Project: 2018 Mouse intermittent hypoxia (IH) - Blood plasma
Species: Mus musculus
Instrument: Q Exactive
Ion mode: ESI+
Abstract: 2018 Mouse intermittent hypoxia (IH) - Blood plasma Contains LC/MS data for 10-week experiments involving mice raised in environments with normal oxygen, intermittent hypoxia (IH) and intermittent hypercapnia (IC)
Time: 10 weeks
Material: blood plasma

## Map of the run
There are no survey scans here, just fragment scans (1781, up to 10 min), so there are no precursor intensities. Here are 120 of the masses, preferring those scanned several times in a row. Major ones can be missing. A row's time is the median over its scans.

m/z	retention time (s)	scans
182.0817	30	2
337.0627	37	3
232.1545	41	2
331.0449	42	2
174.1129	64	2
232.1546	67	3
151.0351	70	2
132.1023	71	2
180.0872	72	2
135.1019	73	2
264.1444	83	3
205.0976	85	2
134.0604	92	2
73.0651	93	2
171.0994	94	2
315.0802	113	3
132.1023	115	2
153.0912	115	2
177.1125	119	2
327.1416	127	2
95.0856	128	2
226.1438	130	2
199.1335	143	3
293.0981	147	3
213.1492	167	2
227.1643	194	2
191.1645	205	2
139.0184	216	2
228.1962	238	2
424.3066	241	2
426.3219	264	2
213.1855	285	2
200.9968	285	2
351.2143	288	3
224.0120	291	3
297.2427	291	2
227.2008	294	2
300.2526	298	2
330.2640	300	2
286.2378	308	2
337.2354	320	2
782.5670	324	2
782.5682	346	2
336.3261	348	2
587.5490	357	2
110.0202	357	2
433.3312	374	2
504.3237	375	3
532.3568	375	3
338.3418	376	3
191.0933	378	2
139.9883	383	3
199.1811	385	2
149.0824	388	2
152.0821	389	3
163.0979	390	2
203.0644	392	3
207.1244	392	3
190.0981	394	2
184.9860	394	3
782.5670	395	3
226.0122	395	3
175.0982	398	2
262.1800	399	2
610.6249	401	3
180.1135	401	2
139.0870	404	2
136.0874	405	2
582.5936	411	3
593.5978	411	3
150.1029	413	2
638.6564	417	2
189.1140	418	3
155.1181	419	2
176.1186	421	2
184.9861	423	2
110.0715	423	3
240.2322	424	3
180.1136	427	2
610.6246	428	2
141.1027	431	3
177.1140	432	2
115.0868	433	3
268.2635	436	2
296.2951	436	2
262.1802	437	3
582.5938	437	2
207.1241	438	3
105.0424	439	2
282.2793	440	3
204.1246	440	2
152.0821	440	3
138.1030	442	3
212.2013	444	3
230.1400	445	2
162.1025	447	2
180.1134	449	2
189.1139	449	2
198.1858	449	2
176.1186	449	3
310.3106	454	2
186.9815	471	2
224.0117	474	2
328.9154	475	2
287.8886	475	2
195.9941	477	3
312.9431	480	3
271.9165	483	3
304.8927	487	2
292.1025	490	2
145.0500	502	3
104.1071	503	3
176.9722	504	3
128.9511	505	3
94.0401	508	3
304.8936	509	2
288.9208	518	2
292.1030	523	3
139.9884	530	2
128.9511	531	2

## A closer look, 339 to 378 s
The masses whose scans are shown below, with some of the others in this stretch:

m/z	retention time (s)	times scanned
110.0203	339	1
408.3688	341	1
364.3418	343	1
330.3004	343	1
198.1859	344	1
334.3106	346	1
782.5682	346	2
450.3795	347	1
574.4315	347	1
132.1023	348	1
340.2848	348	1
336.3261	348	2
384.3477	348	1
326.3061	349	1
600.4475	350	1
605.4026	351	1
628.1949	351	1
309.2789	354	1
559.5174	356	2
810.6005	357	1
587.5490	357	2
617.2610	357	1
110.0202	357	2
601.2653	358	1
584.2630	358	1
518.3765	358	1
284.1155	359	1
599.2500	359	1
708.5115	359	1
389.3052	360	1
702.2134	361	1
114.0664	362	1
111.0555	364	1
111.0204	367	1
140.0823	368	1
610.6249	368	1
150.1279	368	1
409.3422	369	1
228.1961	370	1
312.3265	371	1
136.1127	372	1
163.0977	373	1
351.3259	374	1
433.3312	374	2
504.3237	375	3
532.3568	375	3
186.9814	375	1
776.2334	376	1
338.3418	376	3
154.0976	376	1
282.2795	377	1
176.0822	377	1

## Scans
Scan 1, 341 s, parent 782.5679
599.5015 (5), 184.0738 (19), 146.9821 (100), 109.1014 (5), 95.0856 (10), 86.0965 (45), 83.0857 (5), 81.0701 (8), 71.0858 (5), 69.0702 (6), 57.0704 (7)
[M+Na]+ of PC 34:1, C42H82NO8P. Confidence 0.93.
Assigned peaks:
  57.0704 C4H9+
  69.0702 C5H9+
  71.0858 C5H11+
  81.0701 C6H9+
  83.0857 C6H11+
  86.0965 C5H12N+
  95.0856 C7H11+
  109.1014 C8H13+
  146.9821 C2H5NaO4P+
  599.5015 C37H68NaO4+

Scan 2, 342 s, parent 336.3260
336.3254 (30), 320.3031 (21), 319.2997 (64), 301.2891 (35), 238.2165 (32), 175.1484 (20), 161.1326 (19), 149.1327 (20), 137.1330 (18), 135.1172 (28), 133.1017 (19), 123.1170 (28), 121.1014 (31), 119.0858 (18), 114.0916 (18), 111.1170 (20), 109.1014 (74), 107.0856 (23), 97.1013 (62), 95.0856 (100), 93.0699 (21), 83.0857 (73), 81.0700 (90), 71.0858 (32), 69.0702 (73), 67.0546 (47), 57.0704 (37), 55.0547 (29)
Likely formula C22H41NO ([M+H]+, ion C22H42NO+). Confidence 0.92.
Assigned peaks:
  55.0547 C4H7+
  57.0704 C4H9+
  67.0546 C5H7+
  69.0702 C5H9+
  71.0858 C5H11+
  81.0700 C6H9+
  83.0857 C6H11+
  93.0699 C7H9+
  95.0856 C7H11+
  97.1013 C7H13+
  107.0856 C8H11+
  109.1014 C8H13+
  111.1170 C8H15+
  114.0916 C6H12NO+
  119.0858 C9H11+
  121.1014 C9H13+
  123.1170 C9H15+
  133.1017 C10H13+
  135.1172 C10H15+
  137.1330 C10H17+
  149.1327 C11H17+
  161.1326 C12H17+
  175.1484 C13H19+
  238.2165 C15H28NO+ loss of C7H14
  301.2891 C22H37+ loss of H2O + NH3
  319.2997 C22H39O+ loss of NH3
  336.3254 C22H42NO+ (precursor)

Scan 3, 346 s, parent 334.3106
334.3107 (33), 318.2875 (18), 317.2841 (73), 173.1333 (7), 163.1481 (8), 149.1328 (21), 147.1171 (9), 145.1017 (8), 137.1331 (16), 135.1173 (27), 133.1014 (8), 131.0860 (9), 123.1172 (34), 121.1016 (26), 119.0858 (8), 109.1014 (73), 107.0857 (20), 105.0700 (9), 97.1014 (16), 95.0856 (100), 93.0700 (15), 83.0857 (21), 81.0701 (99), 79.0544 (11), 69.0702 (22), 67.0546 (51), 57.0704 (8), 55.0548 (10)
Ion formula C22H40NO+; adduct and structure open. Confidence 1.00.
Assigned peaks:
  55.0548 C4H7+
  57.0704 C4H9+
  67.0546 C5H7+
  69.0702 C5H9+
  79.0544 C6H7+
  81.0701 C6H9+
  83.0857 C6H11+
  93.0700 C7H9+
  95.0856 C7H11+
  97.1014 C7H13+
  105.0700 C8H9+
  107.0857 C8H11+
  109.1014 C8H13+
  119.0858 C9H11+
  121.1016 C9H13+
  123.1172 C9H15+
  131.0860 C10H11+
  133.1014 C10H13+
  135.1173 C10H15+
  137.1331 C10H17+
  145.1017 C11H13+
  147.1171 C11H15+
  149.1328 C11H17+
  163.1481 C12H19+
  173.1333 C13H17+
  317.2841 C22H37O+ loss of NH3
  334.3107 C22H40NO+ (precursor)

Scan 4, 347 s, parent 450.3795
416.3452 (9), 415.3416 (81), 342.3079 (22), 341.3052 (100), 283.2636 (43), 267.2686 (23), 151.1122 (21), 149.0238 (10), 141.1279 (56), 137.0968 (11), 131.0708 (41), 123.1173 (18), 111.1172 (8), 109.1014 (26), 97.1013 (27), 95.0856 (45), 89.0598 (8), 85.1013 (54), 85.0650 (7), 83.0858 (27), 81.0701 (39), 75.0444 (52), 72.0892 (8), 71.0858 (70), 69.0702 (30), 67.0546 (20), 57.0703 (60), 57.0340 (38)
[M+NH4]+ of C24H48O6; a weak lead is 3-(2,3-Dihydroxypropoxy)-2-hydroxypropyl stearate, CCCCCCCCCCCCCCCCCC(=O)OCC(O)COCC(O)CO or something close to it. Confidence 0.52.
Assigned peaks:
  57.0340 C3H5O+
  57.0703 C4H9+
  67.0546 C5H7+
  69.0702 C5H9+
  71.0858 C5H11+
  75.0444 C3H7O2+
  81.0701 C6H9+
  83.0858 C6H11+
  85.0650 C5H9O+
  85.1013 C6H13+
  95.0856 C7H11+
  97.1013 C7H13+
  109.1014 C8H13+
  111.1172 C8H15+
  123.1173 C9H15+
  131.0708 C6H11O3+
  137.0968 C9H13O+
  141.1279 C9H17O+
  151.1122 C10H15O+
  341.3052 C21H41O3+
  415.3416 C24H47O5+ loss of H2O + NH3

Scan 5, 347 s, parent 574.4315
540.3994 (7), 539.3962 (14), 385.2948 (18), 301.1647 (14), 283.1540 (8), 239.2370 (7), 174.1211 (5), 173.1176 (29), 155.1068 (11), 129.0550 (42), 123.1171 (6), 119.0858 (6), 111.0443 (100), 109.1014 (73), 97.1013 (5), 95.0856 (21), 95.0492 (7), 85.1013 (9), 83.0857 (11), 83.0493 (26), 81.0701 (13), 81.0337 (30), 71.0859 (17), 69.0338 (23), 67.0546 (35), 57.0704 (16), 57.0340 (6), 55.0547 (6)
Likely formula C31H56O8 ([M+NH4]+, ion C31H60NO8+). Confidence 0.99.
Assigned peaks:
  55.0547 C4H7+
  57.0340 C3H5O+
  57.0704 C4H9+
  67.0546 C5H7+
  69.0338 C4H5O+
  71.0859 C5H11+
  81.0337 C5H5O+
  81.0701 C6H9+
  83.0493 C5H7O+
  83.0857 C6H11+
  85.1013 C6H13+
  95.0492 C6H7O+
  95.0856 C7H11+
  97.1013 C7H13+
  109.1014 C8H13+
  111.0443 C6H7O2+
  119.0858 C9H11+
  123.1171 C9H15+
  129.0550 C6H9O3+
  155.1068 C9H15O2+
  173.1176 C9H17O3+
  239.2370 C16H31O+
  283.1540 C15H23O5+
  301.1647 C15H25O6+
  385.2948 C22H41O5+
  539.3962 C31H55O7+ loss of H2O + NH3

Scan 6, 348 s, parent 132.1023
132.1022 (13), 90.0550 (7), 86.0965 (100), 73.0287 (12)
[M+H]+ of C6H13NO2; a weak lead is Leucine, CC(C)CC(N)C(=O)O or something close to it. Confidence 0.62.
Assigned peaks:
  73.0287 C3H5O2+ loss of C3H9N
  86.0965 C5H12N+ loss of CH2O2
  90.0550 C3H8NO2+ loss of C3H6
  132.1022 C6H14NO2+ (precursor)

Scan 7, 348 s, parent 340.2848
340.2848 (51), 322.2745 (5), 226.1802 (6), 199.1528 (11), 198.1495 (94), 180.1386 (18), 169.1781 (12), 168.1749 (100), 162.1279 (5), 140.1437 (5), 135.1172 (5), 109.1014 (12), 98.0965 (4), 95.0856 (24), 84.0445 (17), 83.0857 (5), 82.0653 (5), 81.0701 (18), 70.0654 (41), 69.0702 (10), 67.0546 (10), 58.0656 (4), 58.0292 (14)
Ion formula C20H38NO3+; adduct and structure open. Confidence 0.99.
Assigned peaks:
  58.0292 C2H4NO+
  58.0656 C3H8N+
  67.0546 C5H7+
  69.0702 C5H9+
  70.0654 C4H8N+
  81.0701 C6H9+
  82.0653 C5H8N+
  83.0857 C6H11+
  84.0445 C4H6NO+
  95.0856 C7H11+
  98.0965 C6H12N+
  109.1014 C8H13+
  135.1172 C10H15+
  140.1437 C9H18N+
  162.1279 C11H16N+
  168.1749 C11H22N+
  180.1386 C11H18NO+
  198.1495 C11H20NO2+
  226.1802 C13H24NO2+
  322.2745 C20H36NO2+ loss of H2O
  340.2848 C20H38NO3+ (precursor)

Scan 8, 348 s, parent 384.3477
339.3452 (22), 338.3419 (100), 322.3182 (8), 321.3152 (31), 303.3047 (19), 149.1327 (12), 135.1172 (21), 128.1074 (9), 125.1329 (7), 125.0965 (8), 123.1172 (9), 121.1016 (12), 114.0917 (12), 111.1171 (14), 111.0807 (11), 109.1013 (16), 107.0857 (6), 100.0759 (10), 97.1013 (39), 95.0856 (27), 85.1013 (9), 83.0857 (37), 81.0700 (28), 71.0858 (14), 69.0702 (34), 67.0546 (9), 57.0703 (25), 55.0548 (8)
Likely formula C23H45NO3 ([M+H]+, ion C23H46NO3+). Confidence 0.98.
Assigned peaks:
  55.0548 C4H7+
  57.0703 C4H9+
  67.0546 C5H7+
  69.0702 C5H9+
  71.0858 C5H11+
  81.0700 C6H9+
  83.0857 C6H11+
  85.1013 C6H13+
  95.0856 C7H11+
  97.1013 C7H13+
  100.0759 C5H10NO+
  107.0857 C8H11+
  109.1013 C8H13+
  111.0807 C7H11O+
  111.1171 C8H15+
  114.0917 C6H12NO+
  121.1016 C9H13+
  123.1172 C9H15+
  125.0965 C8H13O+
  125.1329 C9H17+
  128.1074 C7H14NO+
  135.1172 C10H15+
  149.1327 C11H17+
  303.3047 C22H39+
  321.3152 C22H41O+ loss of CH5NO2
  338.3419 C22H44NO+ loss of CH2O2

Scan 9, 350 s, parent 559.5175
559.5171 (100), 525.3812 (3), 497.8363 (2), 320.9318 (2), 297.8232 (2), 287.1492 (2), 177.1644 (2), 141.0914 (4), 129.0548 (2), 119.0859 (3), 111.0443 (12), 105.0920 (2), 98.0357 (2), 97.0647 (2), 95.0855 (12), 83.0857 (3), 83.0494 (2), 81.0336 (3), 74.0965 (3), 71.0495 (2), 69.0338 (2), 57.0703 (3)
[M+Na]+ of C34H68N2O2; a weak lead is N-[2-(hexadecanoylamino)ethyl]hexadecanamide, CCCCCCCCCCCCCCCC(=O)NCCNC(=O)CCCCCCCCCCCCCCC or something close to it. Confidence 0.62. Likely class: Fatty Acyls. Another ion of the same compound would help confirm this.
Assigned peaks:
  57.0703 C4H9+
  69.0338 C4H5O+
  71.0495 C4H7O+
  74.0965 C4H12N+
  81.0336 C5H5O+
  83.0494 C5H7O+
  83.0857 C6H11+
  95.0855 C7H11+
  97.0647 C6H9O+
  105.0920 C5H13O2+
  111.0443 C6H7O2+
  119.0859 C9H11+
  141.0914 C8H13O2+
  177.1644 C13H21+
  559.5171 C34H68N2NaO2+ (precursor)

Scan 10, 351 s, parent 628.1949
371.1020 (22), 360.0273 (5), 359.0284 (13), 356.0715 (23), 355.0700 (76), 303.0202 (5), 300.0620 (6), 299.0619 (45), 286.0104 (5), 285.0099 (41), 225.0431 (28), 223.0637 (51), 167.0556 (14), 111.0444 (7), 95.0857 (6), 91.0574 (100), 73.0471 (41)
Likely siloxane background ion. Confidence 0.95.

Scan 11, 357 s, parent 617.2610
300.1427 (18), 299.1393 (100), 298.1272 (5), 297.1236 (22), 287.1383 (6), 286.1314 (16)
Tentative composition C33H37N4O8+. Confidence 0.70.
Assigned peaks:
  286.1314 C16H18N2O3+•
  297.1236 C17H17N2O3+
  299.1393 C17H19N2O3+

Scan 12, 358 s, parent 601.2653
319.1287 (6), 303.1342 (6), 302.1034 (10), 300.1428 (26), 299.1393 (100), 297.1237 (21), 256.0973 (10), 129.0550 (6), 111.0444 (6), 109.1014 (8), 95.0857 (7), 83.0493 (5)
Tentative composition C33H37N4O7+. Confidence 0.65.
Assigned peaks:
  83.0493 C5H7O+
  95.0857 C7H11+
  109.1014 C8H13+
  111.0444 C6H7O2+
  129.0550 C6H9O3+
  256.0973 C15H14NO3+
  297.1237 C17H17N2O3+
  299.1393 C17H19N2O3+
  302.1034 C16H16NO5+
  303.1342 C16H19N2O4+
  319.1287 C16H19N2O5+
Possible structures for C33H36N4O7 [M+H]+ (probability):
  0.04 C=CC1=C(C)C(=O)NC1=Cc1[nH]c(CC2=C(CCC(=O)O)C3(C)OC4(C=C3N2)NC(=O)C(C=C)=C4C)c(CCC(=O)O)c1C
  0.04 C=CC1=C(C)C(=Cc2[nH]c(CC3=C(CCC(=O)O)C4(C)OC5(C=C4N3)NC(=O)C(C)=C5C=C)c(CCC(=O)O)c2C)NC1=O
  0.03 C=CC1=C(C)C(=Cc2[nH]c(Cc3[nH]c(C=C4NC(=O)C(C)=C4C=C)c(C)c3CCC(=O)O)c(CCC(=O)O)c2C)N(O)C1=O
  0.03 C=CC1=C(C)C(=Cc2[nH]c(Cc3[nH]c(C=C4NC(=O)C(C)=C4C=C)c(C)c3CCC(=O)O)c(CCC(=O)O)c2C)[NH+]([O-])C1=O
  0.86 something else

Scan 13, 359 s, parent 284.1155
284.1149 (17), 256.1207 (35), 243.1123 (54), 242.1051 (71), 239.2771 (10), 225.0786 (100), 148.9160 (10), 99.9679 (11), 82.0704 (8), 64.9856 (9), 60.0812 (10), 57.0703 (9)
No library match. Formula: undetermined. Losses from the precursor: CO to 256.1207, C2H2O to 242.1051. Fragments with one fitting formula: 60.0812 C3H10N+, 57.0703 C4H9+.

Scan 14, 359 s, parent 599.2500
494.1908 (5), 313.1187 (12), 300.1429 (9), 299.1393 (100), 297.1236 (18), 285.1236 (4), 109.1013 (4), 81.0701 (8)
Tentative composition C33H35N4O7+. Confidence 0.68.
Assigned peaks:
  81.0701 C6H9+
  109.1013 C8H13+
  285.1236 C16H17N2O3+
  297.1236 C17H17N2O3+
  299.1393 C17H19N2O3+
  313.1187 C17H17N2O4+

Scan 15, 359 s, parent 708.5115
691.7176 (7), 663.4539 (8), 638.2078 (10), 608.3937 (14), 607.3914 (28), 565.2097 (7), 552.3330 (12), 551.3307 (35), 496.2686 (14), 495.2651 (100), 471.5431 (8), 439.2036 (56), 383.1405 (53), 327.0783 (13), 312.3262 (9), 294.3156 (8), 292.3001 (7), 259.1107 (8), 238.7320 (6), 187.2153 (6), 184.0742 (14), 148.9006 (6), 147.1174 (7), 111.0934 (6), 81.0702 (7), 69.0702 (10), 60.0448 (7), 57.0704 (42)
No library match. Formula: undetermined. Fragments with one fitting formula: 147.1174 C11H15+, 81.0702 C6H9+, 69.0702 C5H9+, 60.0448 C2H6NO+, 57.0704 C4H9+.

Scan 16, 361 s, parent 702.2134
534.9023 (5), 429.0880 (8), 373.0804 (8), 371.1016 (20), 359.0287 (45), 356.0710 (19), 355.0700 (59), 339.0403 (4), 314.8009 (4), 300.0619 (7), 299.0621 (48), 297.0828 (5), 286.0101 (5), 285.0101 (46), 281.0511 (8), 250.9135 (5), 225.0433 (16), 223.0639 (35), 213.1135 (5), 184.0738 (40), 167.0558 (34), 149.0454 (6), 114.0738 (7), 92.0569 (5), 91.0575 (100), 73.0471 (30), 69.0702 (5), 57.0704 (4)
Likely siloxane background ion. Confidence 0.95.

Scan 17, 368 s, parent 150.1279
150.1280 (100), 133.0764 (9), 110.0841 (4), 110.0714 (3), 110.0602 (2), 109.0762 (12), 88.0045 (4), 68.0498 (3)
Ion formula C10H16N+; adduct and structure open.

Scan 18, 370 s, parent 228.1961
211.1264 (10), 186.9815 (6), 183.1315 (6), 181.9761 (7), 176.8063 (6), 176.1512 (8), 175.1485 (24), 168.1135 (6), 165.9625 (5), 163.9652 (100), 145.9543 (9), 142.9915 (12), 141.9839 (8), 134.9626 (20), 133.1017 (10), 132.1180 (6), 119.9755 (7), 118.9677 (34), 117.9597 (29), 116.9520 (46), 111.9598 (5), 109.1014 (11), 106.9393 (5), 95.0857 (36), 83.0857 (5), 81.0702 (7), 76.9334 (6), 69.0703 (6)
Tentative composition C13H26NO2+. Some main peaks are unassigned, so the spectrum may be mixed.

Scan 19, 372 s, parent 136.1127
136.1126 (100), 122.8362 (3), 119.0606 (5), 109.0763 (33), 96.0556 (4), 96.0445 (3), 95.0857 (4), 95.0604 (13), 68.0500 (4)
Tentative composition C9H14N+. A better scan would help confirm this.

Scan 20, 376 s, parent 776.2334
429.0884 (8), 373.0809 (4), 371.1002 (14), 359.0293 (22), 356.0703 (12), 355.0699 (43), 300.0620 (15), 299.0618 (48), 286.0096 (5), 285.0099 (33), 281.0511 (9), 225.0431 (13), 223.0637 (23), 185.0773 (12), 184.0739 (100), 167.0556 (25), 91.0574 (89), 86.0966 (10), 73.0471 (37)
Likely siloxane background ion. Confidence 0.95.

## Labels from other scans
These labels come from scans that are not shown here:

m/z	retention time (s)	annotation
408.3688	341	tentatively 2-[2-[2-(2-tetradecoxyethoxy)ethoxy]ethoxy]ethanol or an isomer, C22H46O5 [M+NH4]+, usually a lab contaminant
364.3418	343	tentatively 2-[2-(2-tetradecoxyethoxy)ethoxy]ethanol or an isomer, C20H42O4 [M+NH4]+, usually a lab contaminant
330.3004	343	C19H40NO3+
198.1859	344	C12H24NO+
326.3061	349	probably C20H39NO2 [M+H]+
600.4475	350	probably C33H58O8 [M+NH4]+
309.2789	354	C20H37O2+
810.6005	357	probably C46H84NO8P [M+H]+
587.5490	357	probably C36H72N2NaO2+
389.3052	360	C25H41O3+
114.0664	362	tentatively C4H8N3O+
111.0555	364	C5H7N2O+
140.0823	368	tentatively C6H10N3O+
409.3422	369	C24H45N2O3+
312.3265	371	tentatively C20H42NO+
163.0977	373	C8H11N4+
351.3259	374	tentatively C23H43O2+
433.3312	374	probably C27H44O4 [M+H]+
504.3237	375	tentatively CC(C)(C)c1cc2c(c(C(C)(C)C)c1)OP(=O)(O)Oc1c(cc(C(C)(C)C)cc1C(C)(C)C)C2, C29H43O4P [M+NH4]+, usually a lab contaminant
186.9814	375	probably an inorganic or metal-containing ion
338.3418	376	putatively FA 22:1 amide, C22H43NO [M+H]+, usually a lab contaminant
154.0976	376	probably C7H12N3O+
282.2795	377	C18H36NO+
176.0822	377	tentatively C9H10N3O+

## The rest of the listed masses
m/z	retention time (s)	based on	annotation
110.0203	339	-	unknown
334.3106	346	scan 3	C22H40NO+
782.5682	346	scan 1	PC 34:1, C42H82NO8P [M+Na]+
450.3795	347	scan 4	tentatively 3-(2,3-Dihydroxypropoxy)-2-hydroxypropyl stearate or an isomer, C24H48O6 [M+NH4]+, usually a lab contaminant
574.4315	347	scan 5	probably C31H56O8 [M+NH4]+
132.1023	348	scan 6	tentatively Leucine or an isomer, C6H13NO2 [M+H]+
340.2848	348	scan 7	C20H38NO3+
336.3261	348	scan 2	probably C22H41NO [M+H]+
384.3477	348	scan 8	probably C23H45NO3 [M+H]+
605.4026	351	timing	probably [M+Na]+ of the molecule that gives 600.4475 (C33H58O8)
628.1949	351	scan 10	probably a siloxane background ion
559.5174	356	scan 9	tentatively N-[2-(hexadecanoylamino)ethyl]hexadecanamide or an isomer, C34H68N2O2 [M+Na]+, usually a lab contaminant
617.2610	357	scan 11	tentatively C33H37N4O8+
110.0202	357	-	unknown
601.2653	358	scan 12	tentatively C33H37N4O7+
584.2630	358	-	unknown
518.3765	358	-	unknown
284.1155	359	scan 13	unknown
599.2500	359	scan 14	tentatively C33H35N4O7+
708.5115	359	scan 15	unknown
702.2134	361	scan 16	probably a siloxane background ion
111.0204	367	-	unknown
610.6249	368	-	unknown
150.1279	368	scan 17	probably C10H16N+
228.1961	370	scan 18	tentatively C13H26NO2+ (the spectrum may be mixed)
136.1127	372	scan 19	tentatively C9H14N+
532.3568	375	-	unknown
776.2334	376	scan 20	probably a siloxane background ion

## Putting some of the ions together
- At 350 s, 2 masses probably come from one molecule, C33H58O8: 600.4475 [M+NH4]+ and 605.4026 [M+Na]+.